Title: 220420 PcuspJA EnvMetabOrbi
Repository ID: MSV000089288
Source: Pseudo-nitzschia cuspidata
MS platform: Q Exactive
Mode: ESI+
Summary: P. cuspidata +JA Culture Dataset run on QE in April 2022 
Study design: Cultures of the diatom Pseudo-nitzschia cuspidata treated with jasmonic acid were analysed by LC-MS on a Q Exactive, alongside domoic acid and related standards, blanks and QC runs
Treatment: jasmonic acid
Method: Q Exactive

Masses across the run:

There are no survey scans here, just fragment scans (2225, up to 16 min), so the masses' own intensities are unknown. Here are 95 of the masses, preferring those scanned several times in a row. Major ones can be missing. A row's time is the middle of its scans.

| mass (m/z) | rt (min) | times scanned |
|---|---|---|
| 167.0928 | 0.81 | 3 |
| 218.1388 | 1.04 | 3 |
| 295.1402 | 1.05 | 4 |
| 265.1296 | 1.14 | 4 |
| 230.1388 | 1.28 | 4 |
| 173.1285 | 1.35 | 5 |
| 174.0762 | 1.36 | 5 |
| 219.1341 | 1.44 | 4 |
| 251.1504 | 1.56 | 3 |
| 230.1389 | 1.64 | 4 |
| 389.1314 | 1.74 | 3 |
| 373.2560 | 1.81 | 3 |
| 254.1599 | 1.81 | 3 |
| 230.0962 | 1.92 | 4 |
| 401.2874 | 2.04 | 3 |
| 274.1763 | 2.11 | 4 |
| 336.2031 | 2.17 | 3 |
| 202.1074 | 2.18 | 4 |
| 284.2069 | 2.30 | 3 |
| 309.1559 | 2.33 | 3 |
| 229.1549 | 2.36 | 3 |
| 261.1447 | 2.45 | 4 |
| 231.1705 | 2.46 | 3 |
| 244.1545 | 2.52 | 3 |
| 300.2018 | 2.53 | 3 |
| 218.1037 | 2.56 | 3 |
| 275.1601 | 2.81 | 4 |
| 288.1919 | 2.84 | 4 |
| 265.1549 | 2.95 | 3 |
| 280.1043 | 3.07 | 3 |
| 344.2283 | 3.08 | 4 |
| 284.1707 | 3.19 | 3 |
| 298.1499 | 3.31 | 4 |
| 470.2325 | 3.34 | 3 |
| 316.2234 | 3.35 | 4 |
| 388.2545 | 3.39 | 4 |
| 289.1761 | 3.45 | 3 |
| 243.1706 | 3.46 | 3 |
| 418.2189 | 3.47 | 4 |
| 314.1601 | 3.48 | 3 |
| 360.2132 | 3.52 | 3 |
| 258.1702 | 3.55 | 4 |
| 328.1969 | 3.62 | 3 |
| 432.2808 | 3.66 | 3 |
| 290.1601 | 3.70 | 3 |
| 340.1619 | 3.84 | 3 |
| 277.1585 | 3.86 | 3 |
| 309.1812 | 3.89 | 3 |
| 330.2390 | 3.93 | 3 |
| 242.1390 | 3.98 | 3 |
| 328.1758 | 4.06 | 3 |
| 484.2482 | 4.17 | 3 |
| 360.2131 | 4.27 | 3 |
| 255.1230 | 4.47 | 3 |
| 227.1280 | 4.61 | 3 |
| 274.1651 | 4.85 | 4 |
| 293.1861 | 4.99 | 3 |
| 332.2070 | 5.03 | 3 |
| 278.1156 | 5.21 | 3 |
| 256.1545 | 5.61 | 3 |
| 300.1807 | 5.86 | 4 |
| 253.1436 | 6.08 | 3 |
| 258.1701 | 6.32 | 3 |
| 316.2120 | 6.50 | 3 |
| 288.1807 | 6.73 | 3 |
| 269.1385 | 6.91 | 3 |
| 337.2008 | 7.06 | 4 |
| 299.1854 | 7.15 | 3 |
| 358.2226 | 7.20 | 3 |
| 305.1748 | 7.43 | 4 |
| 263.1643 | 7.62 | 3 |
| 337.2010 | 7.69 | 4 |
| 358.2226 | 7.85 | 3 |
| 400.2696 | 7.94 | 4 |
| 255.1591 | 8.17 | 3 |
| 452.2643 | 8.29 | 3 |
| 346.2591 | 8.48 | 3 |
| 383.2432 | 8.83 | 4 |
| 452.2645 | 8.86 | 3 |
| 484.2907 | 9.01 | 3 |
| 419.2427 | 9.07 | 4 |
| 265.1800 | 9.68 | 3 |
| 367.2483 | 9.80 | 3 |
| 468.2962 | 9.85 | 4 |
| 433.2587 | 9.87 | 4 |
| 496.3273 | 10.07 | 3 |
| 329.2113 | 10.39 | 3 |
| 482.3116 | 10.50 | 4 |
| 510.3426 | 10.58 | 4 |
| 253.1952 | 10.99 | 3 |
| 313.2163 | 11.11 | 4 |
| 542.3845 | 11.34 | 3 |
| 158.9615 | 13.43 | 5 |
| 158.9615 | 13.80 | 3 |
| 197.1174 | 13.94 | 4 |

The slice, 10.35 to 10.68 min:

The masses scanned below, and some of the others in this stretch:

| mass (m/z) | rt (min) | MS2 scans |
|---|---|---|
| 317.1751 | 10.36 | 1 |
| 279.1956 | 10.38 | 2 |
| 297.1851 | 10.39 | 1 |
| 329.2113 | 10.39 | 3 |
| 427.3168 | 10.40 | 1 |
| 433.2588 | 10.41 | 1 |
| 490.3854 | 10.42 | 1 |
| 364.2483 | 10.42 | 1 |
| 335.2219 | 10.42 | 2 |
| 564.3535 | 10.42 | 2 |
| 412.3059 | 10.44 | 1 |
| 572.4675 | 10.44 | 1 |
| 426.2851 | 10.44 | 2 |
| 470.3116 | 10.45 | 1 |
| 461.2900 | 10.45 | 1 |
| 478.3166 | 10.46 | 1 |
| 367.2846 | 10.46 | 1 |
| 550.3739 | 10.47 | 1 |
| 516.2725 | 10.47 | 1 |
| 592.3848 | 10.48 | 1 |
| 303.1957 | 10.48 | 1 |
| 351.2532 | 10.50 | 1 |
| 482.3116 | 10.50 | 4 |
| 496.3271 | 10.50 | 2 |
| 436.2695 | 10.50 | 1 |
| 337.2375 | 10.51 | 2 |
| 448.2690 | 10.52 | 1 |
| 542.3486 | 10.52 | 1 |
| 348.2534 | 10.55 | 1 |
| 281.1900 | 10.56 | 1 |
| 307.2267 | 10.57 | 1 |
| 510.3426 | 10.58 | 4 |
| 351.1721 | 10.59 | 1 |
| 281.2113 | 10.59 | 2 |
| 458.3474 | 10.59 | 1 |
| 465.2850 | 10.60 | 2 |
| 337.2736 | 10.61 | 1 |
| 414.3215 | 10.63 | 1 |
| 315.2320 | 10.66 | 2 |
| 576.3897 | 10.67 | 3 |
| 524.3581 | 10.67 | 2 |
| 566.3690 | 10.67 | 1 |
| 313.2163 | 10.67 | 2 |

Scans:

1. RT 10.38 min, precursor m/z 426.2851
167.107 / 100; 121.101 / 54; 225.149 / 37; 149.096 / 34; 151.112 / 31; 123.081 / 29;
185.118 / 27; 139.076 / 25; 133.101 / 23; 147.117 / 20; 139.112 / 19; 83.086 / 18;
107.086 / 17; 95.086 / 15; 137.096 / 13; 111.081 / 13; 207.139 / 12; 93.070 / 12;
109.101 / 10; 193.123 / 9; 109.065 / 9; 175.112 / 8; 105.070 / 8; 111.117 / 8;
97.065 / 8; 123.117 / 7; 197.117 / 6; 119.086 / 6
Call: Likely formula C23H36O6 ([M+NH4]+, ion C23H40NO6+). Estimated probability 0.99.

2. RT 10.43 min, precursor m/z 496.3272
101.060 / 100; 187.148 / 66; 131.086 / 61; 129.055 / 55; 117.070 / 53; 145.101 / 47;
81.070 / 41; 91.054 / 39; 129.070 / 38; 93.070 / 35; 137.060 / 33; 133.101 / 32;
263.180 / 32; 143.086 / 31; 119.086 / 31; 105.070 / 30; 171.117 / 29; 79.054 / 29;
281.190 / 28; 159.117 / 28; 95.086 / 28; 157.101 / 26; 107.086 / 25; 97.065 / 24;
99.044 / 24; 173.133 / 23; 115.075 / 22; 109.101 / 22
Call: Likely formula C27H42O7 ([M+NH4]+, ion C27H46NO7+). Estimated probability 0.95.

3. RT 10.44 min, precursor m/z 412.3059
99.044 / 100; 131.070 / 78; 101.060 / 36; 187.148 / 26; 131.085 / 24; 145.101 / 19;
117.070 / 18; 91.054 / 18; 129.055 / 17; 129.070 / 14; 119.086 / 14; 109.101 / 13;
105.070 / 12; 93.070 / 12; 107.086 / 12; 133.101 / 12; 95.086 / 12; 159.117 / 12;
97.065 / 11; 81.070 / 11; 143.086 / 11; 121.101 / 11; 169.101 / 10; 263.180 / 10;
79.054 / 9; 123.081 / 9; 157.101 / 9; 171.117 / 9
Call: Ion formula C23H42NO5+; adduct and structure open. Estimated probability 0.99.

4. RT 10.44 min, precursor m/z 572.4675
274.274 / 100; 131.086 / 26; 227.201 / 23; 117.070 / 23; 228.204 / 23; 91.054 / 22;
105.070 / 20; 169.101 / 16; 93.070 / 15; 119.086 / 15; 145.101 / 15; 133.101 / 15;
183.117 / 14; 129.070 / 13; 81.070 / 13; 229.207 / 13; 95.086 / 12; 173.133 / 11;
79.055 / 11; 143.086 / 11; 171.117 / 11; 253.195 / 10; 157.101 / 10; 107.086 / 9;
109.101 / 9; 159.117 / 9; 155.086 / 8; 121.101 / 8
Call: Ion formula probably C36H62NO4+. Estimated probability 0.56.

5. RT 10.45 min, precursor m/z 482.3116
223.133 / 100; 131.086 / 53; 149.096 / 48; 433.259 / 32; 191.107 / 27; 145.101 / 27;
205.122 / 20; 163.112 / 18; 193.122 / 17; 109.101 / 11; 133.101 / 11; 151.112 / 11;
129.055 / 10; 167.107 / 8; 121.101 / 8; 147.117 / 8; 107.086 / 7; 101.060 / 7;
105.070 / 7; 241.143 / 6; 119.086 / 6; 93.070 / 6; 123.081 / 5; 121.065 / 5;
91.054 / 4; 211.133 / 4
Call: Likely formula C26H40O7 ([M+NH4]+, ion C26H44NO7+). Estimated probability 0.99. Class: Fatty Acyls.

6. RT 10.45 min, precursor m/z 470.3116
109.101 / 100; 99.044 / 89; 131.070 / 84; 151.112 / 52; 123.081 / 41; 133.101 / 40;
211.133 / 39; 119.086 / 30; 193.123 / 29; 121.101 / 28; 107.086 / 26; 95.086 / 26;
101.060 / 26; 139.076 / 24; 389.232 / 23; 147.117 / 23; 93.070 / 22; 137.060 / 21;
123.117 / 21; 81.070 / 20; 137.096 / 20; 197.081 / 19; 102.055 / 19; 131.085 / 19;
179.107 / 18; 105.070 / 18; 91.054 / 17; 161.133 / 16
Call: Ion formula probably C25H44NO7+. Estimated probability 0.68.

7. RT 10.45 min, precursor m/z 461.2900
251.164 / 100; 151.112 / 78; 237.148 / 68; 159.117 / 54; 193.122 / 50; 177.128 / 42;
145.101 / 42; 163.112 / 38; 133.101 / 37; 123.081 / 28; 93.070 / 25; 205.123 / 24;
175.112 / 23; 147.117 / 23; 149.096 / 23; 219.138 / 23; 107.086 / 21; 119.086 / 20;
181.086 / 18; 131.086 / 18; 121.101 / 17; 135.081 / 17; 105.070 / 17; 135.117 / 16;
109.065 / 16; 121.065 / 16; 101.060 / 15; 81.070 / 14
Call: Ion formula C27H41O6+; adduct and structure open. Estimated probability 0.99.

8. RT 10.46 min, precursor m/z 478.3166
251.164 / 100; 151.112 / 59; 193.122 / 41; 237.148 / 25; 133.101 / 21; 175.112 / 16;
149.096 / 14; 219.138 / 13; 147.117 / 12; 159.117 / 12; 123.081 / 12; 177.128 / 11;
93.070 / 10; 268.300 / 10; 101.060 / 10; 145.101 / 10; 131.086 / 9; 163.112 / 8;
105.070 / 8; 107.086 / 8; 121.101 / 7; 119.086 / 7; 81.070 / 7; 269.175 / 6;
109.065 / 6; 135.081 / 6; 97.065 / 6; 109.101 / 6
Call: Ion formula C27H44NO6+; adduct and structure open. Estimated probability 1.00.

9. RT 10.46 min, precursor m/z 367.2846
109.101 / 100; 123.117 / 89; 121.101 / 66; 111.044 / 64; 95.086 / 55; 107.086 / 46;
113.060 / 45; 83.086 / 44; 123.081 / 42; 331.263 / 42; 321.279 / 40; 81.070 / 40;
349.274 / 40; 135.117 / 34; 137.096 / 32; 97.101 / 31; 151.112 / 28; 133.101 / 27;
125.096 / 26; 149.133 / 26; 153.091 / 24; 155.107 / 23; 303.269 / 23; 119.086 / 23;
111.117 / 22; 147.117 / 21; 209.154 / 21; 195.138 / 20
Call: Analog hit: FA 18:1;O2 | [M+H-H2O]+ | delta +70.0419 | +C4H6O. Ion formula C22H39O4+. The scaffold is a hypothesis.

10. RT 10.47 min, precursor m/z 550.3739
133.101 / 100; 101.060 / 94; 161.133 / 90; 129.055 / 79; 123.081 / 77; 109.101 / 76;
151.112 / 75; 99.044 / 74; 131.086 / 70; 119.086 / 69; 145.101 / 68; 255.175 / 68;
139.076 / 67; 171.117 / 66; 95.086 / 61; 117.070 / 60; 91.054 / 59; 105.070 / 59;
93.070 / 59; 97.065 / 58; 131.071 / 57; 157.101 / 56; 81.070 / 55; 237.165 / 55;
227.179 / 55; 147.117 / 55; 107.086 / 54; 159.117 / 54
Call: Ion formula probably C31H52NO7+. Estimated probability 0.85.

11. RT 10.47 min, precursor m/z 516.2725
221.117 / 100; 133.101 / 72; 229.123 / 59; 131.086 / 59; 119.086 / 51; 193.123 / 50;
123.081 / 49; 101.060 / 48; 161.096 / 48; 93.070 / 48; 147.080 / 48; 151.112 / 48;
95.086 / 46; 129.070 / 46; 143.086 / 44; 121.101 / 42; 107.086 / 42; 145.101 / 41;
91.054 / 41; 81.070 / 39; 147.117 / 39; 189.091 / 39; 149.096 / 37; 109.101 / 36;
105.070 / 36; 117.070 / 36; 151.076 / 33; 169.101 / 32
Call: Ion formula C27H43KNO6+; adduct and structure open. Another ion of the same compound would help confirm this. Estimated probability 0.93.

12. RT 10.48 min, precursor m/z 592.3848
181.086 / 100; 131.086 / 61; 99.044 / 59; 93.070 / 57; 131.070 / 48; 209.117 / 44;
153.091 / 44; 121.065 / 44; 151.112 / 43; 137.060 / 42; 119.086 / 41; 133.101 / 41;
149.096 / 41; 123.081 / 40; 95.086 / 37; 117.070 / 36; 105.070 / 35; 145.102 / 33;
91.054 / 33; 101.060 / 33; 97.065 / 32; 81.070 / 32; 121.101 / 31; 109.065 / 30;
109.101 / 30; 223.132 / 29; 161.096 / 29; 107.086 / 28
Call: Ion formula probably C33H54NO8+. Estimated probability 0.86.

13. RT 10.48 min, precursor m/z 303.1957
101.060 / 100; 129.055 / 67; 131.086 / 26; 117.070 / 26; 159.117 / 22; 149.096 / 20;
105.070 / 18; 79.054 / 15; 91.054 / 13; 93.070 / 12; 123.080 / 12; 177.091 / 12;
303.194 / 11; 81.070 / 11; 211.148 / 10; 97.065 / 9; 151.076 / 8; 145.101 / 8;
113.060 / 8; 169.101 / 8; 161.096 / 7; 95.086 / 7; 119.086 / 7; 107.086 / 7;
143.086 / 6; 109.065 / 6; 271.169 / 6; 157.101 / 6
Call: Ion formula C19H27O3+; adduct and structure open. Estimated probability 1.00.

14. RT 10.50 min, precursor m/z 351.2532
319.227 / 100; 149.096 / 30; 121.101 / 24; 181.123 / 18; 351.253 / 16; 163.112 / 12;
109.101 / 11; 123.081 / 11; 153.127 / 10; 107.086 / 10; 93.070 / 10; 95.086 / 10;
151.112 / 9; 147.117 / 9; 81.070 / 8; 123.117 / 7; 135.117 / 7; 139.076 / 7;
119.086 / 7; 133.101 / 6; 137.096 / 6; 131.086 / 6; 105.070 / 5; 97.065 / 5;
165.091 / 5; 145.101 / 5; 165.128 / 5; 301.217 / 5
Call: Likely formula C21H34O4 ([M+H]+, ion C21H35O4+). Estimated probability 0.75.

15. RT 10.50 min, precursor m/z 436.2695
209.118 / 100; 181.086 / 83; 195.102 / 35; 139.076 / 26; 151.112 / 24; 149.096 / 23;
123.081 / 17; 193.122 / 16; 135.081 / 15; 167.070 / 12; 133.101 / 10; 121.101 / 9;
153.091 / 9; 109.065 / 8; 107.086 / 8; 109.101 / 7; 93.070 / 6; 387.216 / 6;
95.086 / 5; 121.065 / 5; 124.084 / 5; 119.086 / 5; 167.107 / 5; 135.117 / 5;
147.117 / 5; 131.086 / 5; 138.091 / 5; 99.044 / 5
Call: Likely formula C24H34O6 ([M+NH4]+, ion C24H38NO6+). Estimated probability 0.98.

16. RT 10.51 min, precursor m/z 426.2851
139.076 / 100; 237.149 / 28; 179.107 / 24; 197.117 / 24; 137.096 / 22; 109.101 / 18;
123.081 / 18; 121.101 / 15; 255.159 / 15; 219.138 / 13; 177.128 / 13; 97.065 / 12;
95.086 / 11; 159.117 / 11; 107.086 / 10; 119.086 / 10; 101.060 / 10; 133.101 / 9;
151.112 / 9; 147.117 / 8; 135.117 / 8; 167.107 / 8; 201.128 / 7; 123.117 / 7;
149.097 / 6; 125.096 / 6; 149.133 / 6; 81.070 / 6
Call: Ion formula C23H40NO6+; adduct and structure open. Estimated probability 1.00.

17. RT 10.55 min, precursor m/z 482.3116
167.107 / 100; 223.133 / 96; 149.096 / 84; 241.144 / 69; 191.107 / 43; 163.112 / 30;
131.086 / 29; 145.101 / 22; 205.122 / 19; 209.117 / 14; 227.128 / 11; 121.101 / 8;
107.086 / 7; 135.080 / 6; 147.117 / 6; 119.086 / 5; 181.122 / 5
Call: Likely formula C26H40O7 ([M+NH4]+, ion C26H44NO7+). Estimated probability 0.95.

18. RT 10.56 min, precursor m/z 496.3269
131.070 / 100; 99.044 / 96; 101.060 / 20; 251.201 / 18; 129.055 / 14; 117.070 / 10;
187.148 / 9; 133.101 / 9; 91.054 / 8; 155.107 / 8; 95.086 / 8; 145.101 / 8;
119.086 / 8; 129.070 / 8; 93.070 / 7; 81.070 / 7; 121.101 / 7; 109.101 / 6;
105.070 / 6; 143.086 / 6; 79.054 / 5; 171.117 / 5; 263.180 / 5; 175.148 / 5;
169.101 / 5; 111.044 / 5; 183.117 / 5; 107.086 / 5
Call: Likely formula C27H42O7 ([M+NH4]+, ion C27H46NO7+). Estimated probability 0.95.

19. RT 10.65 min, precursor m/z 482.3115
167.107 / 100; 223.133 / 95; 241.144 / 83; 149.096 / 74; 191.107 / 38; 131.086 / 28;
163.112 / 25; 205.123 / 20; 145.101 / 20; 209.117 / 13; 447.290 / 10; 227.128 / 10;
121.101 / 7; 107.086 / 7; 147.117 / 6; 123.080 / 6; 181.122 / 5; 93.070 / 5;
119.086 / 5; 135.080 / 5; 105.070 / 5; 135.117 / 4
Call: Likely formula C26H40O7 ([M+NH4]+, ion C26H44NO7+). Estimated probability 0.95.

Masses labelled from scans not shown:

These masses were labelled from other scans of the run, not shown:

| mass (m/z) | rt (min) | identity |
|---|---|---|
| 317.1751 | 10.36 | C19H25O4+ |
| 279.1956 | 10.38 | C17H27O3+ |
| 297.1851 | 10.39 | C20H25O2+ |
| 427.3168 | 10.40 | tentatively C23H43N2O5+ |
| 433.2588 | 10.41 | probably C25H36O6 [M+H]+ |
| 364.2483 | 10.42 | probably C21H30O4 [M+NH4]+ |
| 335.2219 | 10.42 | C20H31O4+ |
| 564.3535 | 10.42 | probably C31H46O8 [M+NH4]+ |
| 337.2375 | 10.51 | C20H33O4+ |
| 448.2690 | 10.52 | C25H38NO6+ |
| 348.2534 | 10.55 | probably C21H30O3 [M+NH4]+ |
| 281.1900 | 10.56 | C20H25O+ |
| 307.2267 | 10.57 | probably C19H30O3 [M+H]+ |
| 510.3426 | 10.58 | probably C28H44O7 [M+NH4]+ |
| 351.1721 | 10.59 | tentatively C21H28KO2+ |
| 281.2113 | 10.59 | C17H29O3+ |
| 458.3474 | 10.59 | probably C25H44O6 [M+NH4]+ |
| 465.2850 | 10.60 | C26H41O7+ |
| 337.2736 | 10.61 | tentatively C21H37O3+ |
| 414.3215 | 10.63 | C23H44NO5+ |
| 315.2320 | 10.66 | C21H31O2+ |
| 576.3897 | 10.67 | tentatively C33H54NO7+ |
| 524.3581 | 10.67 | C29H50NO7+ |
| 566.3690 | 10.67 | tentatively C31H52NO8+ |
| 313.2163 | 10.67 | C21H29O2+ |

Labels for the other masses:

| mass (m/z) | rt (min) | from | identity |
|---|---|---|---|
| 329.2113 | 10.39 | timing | probably [M+H-H2O]+ of the molecule that gives 364.2483 (C21H30O4) |
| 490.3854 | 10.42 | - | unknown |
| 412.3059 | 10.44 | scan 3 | C23H42NO5+ |
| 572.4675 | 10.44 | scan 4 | tentatively C36H62NO4+ |
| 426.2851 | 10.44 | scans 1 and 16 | probably C23H36O6 [M+NH4]+ |
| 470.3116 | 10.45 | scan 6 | tentatively C25H44NO7+ |
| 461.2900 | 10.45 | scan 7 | C27H41O6+ |
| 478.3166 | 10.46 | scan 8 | C27H44NO6+ |
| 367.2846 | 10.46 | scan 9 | C22H39O4+ |
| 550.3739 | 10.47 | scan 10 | tentatively C31H52NO7+ |
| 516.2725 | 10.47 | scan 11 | probably C27H43KNO6+ |
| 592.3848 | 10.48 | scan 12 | tentatively C33H54NO8+ |
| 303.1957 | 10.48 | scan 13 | C19H27O3+ |
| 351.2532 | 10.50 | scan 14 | probably C21H34O4 [M+H]+ |
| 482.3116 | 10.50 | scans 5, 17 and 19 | probably C26H40O7 [M+NH4]+ |
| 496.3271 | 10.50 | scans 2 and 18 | probably C27H42O7 [M+NH4]+ |
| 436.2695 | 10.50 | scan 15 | probably C24H34O6 [M+NH4]+ |
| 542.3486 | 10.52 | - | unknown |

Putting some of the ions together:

- At 10.42 min, 2 masses probably come from one molecule, C21H30O4: 364.2483 [M+NH4]+ and 329.2113 [M+H-H2O]+.